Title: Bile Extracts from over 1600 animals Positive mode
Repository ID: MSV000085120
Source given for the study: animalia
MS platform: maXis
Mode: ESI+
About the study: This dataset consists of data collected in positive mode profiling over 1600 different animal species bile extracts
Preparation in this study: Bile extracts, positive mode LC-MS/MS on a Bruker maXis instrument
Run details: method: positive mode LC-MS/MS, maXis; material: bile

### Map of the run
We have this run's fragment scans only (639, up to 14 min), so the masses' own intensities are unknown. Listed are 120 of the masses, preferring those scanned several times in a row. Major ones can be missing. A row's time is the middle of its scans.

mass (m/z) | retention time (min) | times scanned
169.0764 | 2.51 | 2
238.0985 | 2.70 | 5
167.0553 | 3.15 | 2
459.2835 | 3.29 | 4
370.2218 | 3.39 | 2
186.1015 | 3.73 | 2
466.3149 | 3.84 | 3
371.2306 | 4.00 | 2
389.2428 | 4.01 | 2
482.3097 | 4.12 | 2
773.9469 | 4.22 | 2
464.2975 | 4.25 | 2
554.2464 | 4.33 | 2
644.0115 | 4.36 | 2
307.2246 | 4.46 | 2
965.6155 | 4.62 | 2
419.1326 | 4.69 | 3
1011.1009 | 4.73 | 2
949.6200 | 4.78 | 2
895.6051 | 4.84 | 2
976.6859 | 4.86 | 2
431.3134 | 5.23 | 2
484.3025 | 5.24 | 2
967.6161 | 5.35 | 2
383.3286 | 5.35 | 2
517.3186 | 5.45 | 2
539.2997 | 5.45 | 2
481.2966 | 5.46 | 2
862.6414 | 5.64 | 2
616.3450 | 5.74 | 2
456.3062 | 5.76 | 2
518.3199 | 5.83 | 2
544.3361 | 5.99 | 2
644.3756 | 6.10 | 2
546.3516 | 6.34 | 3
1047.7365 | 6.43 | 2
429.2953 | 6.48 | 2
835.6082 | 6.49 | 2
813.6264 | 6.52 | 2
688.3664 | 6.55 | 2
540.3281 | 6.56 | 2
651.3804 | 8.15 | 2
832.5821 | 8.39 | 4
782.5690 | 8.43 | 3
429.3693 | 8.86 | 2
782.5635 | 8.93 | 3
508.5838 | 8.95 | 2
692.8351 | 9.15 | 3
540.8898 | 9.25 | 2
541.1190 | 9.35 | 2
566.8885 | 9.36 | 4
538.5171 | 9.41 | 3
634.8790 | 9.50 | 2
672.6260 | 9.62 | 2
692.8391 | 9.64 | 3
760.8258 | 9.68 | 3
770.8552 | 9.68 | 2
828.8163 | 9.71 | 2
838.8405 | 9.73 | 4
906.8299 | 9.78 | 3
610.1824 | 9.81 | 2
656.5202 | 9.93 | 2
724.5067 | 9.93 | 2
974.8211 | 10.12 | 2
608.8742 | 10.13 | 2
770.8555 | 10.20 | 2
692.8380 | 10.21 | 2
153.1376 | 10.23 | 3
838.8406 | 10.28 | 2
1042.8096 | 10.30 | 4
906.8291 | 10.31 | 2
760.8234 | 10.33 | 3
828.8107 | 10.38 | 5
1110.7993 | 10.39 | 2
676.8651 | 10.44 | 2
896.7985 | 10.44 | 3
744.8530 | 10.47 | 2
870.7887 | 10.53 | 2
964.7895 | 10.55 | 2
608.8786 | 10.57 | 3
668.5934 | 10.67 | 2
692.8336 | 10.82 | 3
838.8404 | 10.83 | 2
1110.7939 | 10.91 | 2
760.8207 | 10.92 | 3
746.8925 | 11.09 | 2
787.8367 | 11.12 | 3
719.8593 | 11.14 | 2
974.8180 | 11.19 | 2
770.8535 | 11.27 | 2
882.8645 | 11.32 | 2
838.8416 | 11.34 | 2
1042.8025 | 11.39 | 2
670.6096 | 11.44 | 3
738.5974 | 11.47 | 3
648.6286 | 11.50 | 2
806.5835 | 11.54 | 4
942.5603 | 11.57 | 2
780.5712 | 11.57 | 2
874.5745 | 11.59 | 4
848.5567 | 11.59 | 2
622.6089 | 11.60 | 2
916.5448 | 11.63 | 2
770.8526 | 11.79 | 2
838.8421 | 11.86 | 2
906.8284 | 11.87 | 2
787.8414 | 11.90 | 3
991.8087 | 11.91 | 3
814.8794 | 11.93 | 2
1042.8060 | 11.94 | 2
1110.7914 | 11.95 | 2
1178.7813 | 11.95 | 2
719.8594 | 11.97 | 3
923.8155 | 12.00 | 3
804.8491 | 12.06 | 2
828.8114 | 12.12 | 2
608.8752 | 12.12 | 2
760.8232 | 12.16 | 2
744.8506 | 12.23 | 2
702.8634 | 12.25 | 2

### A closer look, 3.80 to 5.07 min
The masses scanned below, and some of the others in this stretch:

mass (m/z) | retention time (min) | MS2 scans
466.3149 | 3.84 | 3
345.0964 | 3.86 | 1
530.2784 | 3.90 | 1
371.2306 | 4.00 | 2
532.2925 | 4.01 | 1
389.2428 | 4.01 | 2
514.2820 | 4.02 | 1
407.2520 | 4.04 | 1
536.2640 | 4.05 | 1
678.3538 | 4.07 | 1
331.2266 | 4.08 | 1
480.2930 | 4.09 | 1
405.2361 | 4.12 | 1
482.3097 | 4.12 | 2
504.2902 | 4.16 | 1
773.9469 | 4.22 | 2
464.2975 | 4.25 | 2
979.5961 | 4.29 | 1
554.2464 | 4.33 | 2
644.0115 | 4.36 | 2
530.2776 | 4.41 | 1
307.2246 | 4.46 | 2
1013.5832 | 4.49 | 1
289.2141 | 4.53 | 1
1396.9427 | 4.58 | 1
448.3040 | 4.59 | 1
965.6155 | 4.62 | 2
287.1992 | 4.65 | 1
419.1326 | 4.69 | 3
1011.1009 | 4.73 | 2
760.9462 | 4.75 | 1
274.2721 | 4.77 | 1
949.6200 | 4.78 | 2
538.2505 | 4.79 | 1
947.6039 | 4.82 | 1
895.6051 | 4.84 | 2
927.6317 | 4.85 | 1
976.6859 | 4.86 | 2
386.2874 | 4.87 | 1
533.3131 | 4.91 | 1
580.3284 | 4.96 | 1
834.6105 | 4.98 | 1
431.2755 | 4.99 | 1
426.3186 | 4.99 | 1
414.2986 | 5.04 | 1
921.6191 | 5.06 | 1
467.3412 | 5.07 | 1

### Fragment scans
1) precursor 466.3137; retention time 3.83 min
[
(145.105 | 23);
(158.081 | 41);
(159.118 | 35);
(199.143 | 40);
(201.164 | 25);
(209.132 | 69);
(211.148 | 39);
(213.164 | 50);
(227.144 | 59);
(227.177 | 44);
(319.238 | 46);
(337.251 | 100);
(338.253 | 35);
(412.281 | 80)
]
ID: Level 3: C26H43NO6 | [M+H]+ | glycocholic acid or isomer | CC(CCC(=O)NCC(=O)O)C1CCC2C3C(O)CC4CC(O)CCC4(C)C3CC(O)C12C. (Lipids and lipid-like molecules / Steroids and steroid derivatives).
Annotated peaks: 337.251 C24H33O+; 227.177 C17H23+; 227.144 C16H19O+; 213.164 C16H21+; 211.148 C16H19+; 209.132 C16H17+; 201.164 C15H21+; 159.118 C12H15+; 158.081 C7H12NO3+

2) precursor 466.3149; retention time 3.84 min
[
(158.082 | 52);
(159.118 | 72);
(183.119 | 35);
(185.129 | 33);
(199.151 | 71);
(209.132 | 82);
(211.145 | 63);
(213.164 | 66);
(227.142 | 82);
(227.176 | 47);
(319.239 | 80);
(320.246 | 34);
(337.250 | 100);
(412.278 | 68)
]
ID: [M+H]+ of C26H43NO6, probably glycocholic acid, CC(CCC(=O)NCC(=O)O)C1CCC2C3C(O)CC4CC(O)CCC4(C)C3CC(O)C12C. Likely class: Steroids and steroid derivatives.
Chance of each structure for C26H43NO6 [M+H]+: 0.86 glycocholic acid, CC(CCC(=O)NCC(=O)O)C1CCC2C3C(O)CC4CC(O)CCC4(C)C3CC(O)C12C; 0.14 not listed
Annotated peaks: 337.250 C24H33O+; 319.239 C24H31+; 227.142 C16H19O+; 213.164 C16H21+; 209.132 C16H17+; 158.082 C7H12NO3+ (piece *C(C)CCC(=O)NCC(=O)O)

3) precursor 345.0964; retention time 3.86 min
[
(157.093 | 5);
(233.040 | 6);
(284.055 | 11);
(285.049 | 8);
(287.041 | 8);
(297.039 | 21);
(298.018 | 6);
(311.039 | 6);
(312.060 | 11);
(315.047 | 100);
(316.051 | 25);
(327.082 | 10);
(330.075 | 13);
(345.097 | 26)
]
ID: Ion C18H17O7+, likely [M+H]+ of C18H16O7; structure open. Likely class: Flavonoids.
Chance of each structure for C18H16O7 [M+H]+: 0.14 Xanthomicrol, COc1c(OC)c(O)c2c(=O)cc(-c3ccc(O)cc3)oc2c1OC; 0.06 Nevadensin, COc1ccc(-c2cc(=O)c3c(O)c(OC)c(O)c(OC)c3o2)cc1; 0.03 5,3'-Dihydroxy-7,8,2'-trimethoxyisoflavone, COc1cc(O)c2c(=O)c(-c3cccc(O)c3OC)coc2c1OC; 0.77 not listed
Annotated peaks: 345.097 precursor; 315.047 C16H11O7+; 297.039 C16H9O6+

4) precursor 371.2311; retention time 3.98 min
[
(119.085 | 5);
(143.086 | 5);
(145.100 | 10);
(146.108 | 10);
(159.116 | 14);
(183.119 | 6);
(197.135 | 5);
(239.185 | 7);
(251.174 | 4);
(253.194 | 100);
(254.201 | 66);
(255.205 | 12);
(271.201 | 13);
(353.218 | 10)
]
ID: Tentative composition C22H31N2O3+.
Annotated peaks: 271.201 C14H27N2O3+; 253.194 C19H25+; 251.174 C14H23N2O2+; 159.116 C12H15+; 145.100 C11H13+; 143.086 C11H11+; 119.085 C9H11+

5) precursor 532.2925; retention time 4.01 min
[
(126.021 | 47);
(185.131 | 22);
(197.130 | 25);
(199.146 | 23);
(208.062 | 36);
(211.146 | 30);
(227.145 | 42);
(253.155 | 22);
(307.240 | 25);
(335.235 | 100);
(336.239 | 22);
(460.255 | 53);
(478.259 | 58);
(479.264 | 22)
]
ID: Tentative composition C26H46NO8S+.
Annotated peaks: 478.259 C26H40NO5S+; 335.235 C24H31O+; 307.240 C23H31+; 227.145 C13H23OS+; 211.146 C16H19+; 208.062 C7H14NO4S+; 199.146 C15H19+; 197.130 C15H17+; 185.131 C14H17+; 126.021 C2H8NO3S+

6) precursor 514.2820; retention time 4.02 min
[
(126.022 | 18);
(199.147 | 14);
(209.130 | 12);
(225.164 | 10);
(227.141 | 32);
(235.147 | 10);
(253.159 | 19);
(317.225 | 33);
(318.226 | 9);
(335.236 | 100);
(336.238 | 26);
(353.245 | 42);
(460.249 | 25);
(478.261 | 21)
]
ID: [M+H]+ of C26H43NO7S, probably 7-oxo-taurodeoxycholate, CC(CCC(=O)NCCS(=O)(=O)O)C1CCC2C3C(=O)CC4CC(O)CCC4(C)C3CC(O)C12C. Likely class: Steroids and steroid derivatives.
Chance of each structure for C26H43NO7S [M+H]+: 0.70 7-oxo-taurodeoxycholate, CC(CCC(=O)NCCS(=O)(=O)O)C1CCC2C3C(=O)CC4CC(O)CCC4(C)C3CC(O)C12C; 0.30 not listed
Annotated peaks: 478.261 C26H40NO5S+; 460.249 C26H38NO4S+; 353.245 C24H33O2+; 335.236 C24H31O+; 317.225 C24H29+; 253.159 C18H21O+; 235.147 C18H19+; 227.141 C16H19O+; 225.164 C17H21+; 199.147 C15H19+; 126.022 C2H8NO3S+

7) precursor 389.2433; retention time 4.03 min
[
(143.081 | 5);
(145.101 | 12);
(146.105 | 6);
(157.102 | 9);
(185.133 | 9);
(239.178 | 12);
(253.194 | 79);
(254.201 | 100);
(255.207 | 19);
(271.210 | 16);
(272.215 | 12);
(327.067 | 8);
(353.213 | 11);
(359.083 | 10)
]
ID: By mass alone: 145.101 C11H13+. Tentative formulas, best first: C22H33N2O4+ 0.14.

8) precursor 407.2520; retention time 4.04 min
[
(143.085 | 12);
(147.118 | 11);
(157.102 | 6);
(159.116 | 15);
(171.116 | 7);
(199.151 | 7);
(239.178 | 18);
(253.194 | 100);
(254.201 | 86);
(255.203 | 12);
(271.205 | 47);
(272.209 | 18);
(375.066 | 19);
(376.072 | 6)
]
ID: By mass alone: 157.102 C12H13+, 143.085 C11H11+.

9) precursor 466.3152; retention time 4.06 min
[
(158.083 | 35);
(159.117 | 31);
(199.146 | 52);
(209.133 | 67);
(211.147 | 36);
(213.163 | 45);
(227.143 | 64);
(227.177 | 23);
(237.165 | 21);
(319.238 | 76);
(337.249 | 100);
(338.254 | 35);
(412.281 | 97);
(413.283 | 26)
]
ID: C26H43NO6, seen as [M+H]+. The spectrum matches glycocholic acid, CC(CCC(=O)NCC(=O)O)C1CCC2C3C(O)CC4CC(O)CCC4(C)C3CC(O)C12C (MSI level 2). Ambiguous: glycohyocholic acid (CC(CCC(=O)NCC(=O)O)C1CCC2C3C(O)C(O)C4CC(O)CCC4(C)C3CCC12C) fits too. Compound class: Lipids and lipid-like molecules > Steroids and steroid derivatives.
Annotated peaks: 337.249 C24H33O+; 319.238 C24H31+; 237.165 C18H21+; 227.177 C17H23+; 227.143 C16H19O+; 213.163 C16H21+; 211.147 C16H19+; 209.133 C16H17+; 159.117 C12H15+

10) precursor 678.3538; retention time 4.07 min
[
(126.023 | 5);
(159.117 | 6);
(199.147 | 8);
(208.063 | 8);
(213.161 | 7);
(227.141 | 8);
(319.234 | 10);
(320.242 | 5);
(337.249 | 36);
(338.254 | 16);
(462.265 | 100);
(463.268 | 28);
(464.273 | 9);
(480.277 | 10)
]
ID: Ion C32H56NO12S+, likely [M+H]+ of C32H55NO12S; structure open. Likely class: Steroids and steroid derivatives.
Chance of each structure for C32H55NO12S [M+H]+: 0.43 CC(CCC(=O)NCCS(=O)(=O)O)C1CCC2C3C(O)CC4CC(OC5OC(CO)C(O)C(O)C5O)CCC4(C)C3CC(O)C12C; 0.57 not listed
Annotated peaks: 462.265 C22H40NO9+; 337.249 C24H33O+; 227.141 C16H19O+; 208.063 C7H14NO4S+; 199.147 C15H19+; 159.117 C12H15+; 126.023 C2H8NO3S+

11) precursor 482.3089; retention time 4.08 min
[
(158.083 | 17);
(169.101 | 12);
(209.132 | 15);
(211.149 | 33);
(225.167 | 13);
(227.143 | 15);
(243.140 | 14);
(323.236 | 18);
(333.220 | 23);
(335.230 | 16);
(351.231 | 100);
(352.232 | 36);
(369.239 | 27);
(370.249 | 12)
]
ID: Tentative composition C26H44NO7+. Another ion of the same compound would help confirm this.
Annotated peaks: 369.239 C24H33O3+; 351.231 C24H31O2+; 333.220 C24H29O+; 323.236 C23H31O+; 227.143 C16H19O+; 211.149 C16H19+; 209.132 C16H17+; 169.101 C13H13+

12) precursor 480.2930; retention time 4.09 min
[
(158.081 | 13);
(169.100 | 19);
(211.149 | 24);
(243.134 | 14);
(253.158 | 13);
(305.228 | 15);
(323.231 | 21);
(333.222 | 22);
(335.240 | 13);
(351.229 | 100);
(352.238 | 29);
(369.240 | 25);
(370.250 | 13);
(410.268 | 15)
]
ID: Tentative composition C26H42NO7+. Likely class: Steroids and steroid derivatives.
Chance of each structure for C26H41NO7 [M+H]+: 0.08 CC(CCC(=O)NCC(=O)O)C1CCC2C3C(O)CC4CC(O)CCC4(C)C3C(O)C(=O)C12C (in silico); 0.05 CC(C=CC(=O)NCC(=O)O)C1CCC2C3C(O)C(O)C4CC(O)CCC4(C)C3CC(O)C12C; 0.87 not listed
Annotated peaks: 369.240 C24H33O3+; 351.229 C24H31O2+; 335.240 C17H35O6+; 333.222 C24H29O+; 305.228 C23H29+; 253.158 C18H21O+; 211.149 C16H19+; 169.100 C13H13+; 158.081 C7H12NO3+

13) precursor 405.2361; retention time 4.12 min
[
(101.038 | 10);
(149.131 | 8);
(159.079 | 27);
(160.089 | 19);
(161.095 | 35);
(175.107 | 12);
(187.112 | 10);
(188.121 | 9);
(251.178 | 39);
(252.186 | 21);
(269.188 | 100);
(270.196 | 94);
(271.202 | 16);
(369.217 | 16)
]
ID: Neutral losses: 2 H2O to 369.217. Tentative formulas, best first: C22H33N2O5+ 0.26.

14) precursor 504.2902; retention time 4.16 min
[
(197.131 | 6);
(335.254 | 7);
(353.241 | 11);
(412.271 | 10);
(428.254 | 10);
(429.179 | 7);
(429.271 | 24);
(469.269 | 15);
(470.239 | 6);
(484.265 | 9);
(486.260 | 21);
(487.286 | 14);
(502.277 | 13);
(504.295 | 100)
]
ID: Tentative composition C26H43NNaO7+. This scan alone may not settle the call.
Annotated peaks: 504.295 precursor; 412.271 C22H38NO6+; 353.241 C22H34NaO2+; 335.254 C19H36NaO3+

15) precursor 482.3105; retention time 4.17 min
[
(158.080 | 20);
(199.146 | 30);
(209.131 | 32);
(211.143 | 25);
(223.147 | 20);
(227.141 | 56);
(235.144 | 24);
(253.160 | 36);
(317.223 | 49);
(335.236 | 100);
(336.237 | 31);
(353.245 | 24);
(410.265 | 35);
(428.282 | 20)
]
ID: Tentative composition C26H44NO7+. Another ion of the same compound would help confirm this.
Annotated peaks: 428.282 C26H38NO4+; 353.245 C24H33O2+; 335.236 C24H31O+; 253.160 C18H21O+; 227.141 C16H19O+; 223.147 C17H19+; 209.131 C16H17+; 158.080 C7H12NO3+

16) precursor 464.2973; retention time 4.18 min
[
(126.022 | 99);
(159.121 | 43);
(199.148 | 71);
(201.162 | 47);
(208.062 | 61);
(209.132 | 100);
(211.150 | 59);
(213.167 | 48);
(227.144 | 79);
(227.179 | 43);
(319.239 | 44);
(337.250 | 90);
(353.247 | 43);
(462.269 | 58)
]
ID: Ion formula C26H42NO6+; adduct and structure open. This scan alone may not settle the call.

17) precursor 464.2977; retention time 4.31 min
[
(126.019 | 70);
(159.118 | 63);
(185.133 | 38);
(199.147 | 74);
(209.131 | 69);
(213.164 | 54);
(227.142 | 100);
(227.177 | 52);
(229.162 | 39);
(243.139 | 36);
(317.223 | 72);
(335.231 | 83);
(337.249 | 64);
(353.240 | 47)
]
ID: Tentative composition C26H42NO6+. Likely class: Steroids and steroid derivatives.
Chance of each structure for C26H41NO6 [M+H]+: 0.10 CC(CCC(=O)N=CC(=O)O)C1CCC2C3C(O)CC4CC(O)CCC4(C)C3CC(O)C12C (in silico); 0.90 not listed
Annotated peaks: 337.249 C24H33O+; 317.223 C24H29+; 243.139 C16H19O2+; 227.177 C17H23+; 227.142 C16H19O+; 213.164 C16H21+; 209.131 C16H17+; 199.147 C15H19+; 185.133 C14H17+; 159.118 C12H15+; 126.019 C5H4NO3+

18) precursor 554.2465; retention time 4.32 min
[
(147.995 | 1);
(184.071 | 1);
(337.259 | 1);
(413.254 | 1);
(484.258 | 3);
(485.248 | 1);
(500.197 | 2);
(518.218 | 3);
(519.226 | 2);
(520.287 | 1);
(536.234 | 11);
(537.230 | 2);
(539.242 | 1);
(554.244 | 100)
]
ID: Tentative composition C29H36N3O8+. This scan alone may not settle the call.
Annotated peaks: 554.244 precursor; 536.234 C29H34N3O7+; 184.071 C7H10N3O3+

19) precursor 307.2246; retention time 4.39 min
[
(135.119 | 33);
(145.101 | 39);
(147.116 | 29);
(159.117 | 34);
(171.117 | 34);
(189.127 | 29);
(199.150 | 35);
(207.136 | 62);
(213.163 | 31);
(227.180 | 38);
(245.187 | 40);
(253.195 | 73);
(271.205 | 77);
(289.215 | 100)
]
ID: Ion formula C19H31O3+; adduct and structure open. Likely class: Steroids and steroid derivatives.
Chance of each structure for C19H30O3 [M+H]+: 0.11 CC12CC(O)C3C(CCC4CC(O)CCC43C)C1CCC2=O; 0.07 Oxandrolone, CC12COC(=O)CC1CCC1C2CCC2(C)C1CCC2(C)O; 0.03 Androstenetriol, CC12CCC(O)CC1=CCC1C2CCC2(C)C(O)C(O)CC12; 0.79 not listed
Annotated peaks: 289.215 C19H29O2+; 271.205 C19H27O+; 253.195 C19H25+; 227.180 C17H23+; 213.163 C16H21+; 207.136 C13H19O2+; 189.127 C13H17O+; 159.117 C12H15+; 147.116 C11H15+; 145.101 C11H13+

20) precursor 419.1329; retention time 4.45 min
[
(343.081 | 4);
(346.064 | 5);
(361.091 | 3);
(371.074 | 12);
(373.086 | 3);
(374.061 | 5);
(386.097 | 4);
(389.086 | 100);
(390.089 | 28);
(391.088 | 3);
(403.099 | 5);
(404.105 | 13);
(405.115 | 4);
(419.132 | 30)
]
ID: [M+H]+ of C21H22O9; a weak lead is 7-Hydroxy-3,3',4',5,6,8-hexamethoxyflavone, COc1ccc(-c2oc3c(OC)c(O)c(OC)c(OC)c3c(=O)c2OC)cc1OC or something close to it. Likely class: Flavonoids.
Annotated peaks: 419.132 precursor; 403.099 C20H19O9+; 389.086 C19H17O9+; 371.074 C19H15O8+; 343.081 C18H15O7+

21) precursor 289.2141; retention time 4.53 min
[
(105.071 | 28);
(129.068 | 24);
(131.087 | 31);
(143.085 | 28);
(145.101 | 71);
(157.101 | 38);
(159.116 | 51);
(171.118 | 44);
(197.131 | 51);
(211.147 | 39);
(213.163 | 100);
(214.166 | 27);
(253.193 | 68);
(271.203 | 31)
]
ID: [M+H]+ of C19H28O2; a weak lead is Dehydroepiandrosterone, CC12CCC3C(CC=C4CC(O)CCC43C)C1CCC2=O or something close to it. Likely class: Steroids and steroid derivatives.
Chance of each structure for C19H28O2 [M+H]+: 0.40 Dehydroepiandrosterone, CC12CCC3C(CC=C4CC(O)CCC43C)C1CCC2=O; 0.06 CC12CCC3C(CC=C4CCC(O)CC43C)C1CCC2=O; 0.54 not listed
Annotated peaks: 271.203 C19H27O+; 253.193 C19H25+; 213.163 C16H21+; 211.147 C16H19+; 171.118 C13H15+; 159.116 C12H15+; 157.101 C12H13+; 145.101 C11H13+; 143.085 C11H11+; 129.068 C10H9+; 105.071 C8H9+

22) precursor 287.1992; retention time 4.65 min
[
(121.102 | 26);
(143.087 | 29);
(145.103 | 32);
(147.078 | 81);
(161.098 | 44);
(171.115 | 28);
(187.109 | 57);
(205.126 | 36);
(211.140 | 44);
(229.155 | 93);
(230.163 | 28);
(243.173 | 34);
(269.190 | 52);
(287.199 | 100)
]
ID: Neutral losses: H2O to 269.190. By mass alone: 121.102 C9H13+.

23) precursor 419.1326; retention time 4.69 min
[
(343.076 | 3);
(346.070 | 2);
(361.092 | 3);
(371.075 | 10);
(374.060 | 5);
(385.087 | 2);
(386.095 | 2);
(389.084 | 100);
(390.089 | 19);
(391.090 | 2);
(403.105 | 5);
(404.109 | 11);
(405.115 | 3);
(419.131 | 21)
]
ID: [M+H]+ of C21H22O9; a weak lead is 7-Hydroxy-3,3',4',5,6,8-hexamethoxyflavone, COc1ccc(-c2oc3c(OC)c(O)c(OC)c(OC)c3c(=O)c2OC)cc1OC or something close to it. Likely class: Flavonoids.
Annotated peaks: 419.131 precursor; 403.105 C20H19O9+; 389.084 C19H17O9+; 371.075 C19H15O8+

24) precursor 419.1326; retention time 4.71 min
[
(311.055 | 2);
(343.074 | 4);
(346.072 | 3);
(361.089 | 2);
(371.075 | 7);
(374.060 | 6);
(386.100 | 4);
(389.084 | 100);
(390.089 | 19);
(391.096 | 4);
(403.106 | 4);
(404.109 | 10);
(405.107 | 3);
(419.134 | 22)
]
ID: Tentative composition C21H23O9+. Another ion of the same compound would help confirm this.
Annotated peaks: 419.134 precursor; 389.084 C19H17O9+; 371.075 C19H15O8+

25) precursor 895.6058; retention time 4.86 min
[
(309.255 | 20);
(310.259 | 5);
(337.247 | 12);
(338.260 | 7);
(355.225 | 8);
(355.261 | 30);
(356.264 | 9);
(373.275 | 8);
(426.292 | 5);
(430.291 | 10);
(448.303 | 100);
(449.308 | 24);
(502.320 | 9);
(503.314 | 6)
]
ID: Tentative composition C52H83N2O10+. Likely class: Steroids and steroid derivatives.
Annotated peaks: 337.247 C19H33N2O3+

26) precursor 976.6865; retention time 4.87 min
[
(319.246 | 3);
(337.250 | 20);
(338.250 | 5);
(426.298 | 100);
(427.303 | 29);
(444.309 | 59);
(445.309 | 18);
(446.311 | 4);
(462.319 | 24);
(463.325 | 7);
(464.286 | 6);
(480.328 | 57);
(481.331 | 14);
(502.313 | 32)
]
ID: Tentative composition C54H94N3O12+. Another ion of the same compound would help confirm this.
Annotated peaks: 464.286 C22H42NO9+; 445.309 C31H41O2+; 338.250 C16H36NO6+

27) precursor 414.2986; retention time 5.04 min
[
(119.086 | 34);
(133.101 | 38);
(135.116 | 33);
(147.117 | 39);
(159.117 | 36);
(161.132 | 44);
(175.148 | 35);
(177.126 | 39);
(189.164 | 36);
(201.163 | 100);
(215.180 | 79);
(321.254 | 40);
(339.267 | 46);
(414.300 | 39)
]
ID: Ion formula C26H40NO3+; adduct and structure open. Likely class: Steroids and steroid derivatives.
Annotated peaks: 414.300 precursor; 339.267 C24H35O+; 215.180 C16H23+; 201.163 C15H21+; 189.164 C14H21+; 177.126 C12H17O+; 175.148 C13H19+; 161.132 C12H17+; 159.117 C12H15+; 147.117 C11H15+; 135.116 C10H15+; 133.101 C10H13+; 119.086 C9H11+

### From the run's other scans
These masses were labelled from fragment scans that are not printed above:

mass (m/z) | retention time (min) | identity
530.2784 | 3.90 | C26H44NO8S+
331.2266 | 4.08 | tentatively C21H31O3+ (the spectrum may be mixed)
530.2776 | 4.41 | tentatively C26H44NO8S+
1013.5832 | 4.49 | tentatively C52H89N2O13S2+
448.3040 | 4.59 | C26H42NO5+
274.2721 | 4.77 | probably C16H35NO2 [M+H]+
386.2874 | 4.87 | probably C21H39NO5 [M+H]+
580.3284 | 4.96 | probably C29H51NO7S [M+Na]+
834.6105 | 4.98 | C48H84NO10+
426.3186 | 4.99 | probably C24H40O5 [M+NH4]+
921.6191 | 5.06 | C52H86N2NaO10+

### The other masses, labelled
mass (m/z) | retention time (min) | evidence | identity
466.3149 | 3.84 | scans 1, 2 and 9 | likely glycocholic acid, C26H43NO6 [M+H]+
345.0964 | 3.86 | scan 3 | probably C18H16O7 [M+H]+
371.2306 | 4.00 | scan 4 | tentatively C22H31N2O3+
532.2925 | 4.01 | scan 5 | tentatively C26H46NO8S+
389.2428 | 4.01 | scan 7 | unknown
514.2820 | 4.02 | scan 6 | likely 7-oxo-taurodeoxycholate, C26H43NO7S [M+H]+
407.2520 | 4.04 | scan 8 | unknown
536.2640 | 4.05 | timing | probably [M+Na]+ of the molecule that gives 514.2820 (likely 7-oxo-taurodeoxycholate)
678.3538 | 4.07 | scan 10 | probably C32H55NO12S [M+H]+
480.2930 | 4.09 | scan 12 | tentatively C26H42NO7+
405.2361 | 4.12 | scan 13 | unknown
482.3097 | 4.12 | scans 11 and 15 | tentatively C26H44NO7+
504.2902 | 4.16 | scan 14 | tentatively C26H43NNaO7+
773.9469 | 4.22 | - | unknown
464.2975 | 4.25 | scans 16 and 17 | probably C26H42NO6+
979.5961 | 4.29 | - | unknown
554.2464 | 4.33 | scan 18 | tentatively C29H36N3O8+
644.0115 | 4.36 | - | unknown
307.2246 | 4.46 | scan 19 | C19H31O3+
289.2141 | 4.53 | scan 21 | tentatively Dehydroepiandrosterone or an isomer, C19H28O2 [M+H]+
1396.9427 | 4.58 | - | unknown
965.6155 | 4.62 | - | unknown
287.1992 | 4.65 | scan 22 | unknown
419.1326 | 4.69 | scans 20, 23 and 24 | tentatively 7-Hydroxy-3,3',4',5,6,8-hexamethoxyflavone or an isomer, C21H22O9 [M+H]+
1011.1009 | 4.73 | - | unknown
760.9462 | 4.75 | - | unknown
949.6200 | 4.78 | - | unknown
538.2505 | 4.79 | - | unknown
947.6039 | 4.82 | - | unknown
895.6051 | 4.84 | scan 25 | tentatively C52H83N2O10+
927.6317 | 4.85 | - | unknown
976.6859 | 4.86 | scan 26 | tentatively C54H94N3O12+
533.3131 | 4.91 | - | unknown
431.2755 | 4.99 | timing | probably [M+Na]+ of the molecule that gives 426.3186 (C24H40O5)
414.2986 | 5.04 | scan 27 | C26H40NO3+
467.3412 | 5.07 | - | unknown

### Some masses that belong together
- At 4.02 min, 2 masses probably come from one molecule, likely 7-oxo-taurodeoxycholate (C26H43NO7S): 514.2820 [M+H]+ and 536.2640 [M+Na]+.
- At 4.99 min, 2 masses probably come from one molecule, C24H40O5: 426.3186 [M+NH4]+ and 431.2755 [M+Na]+.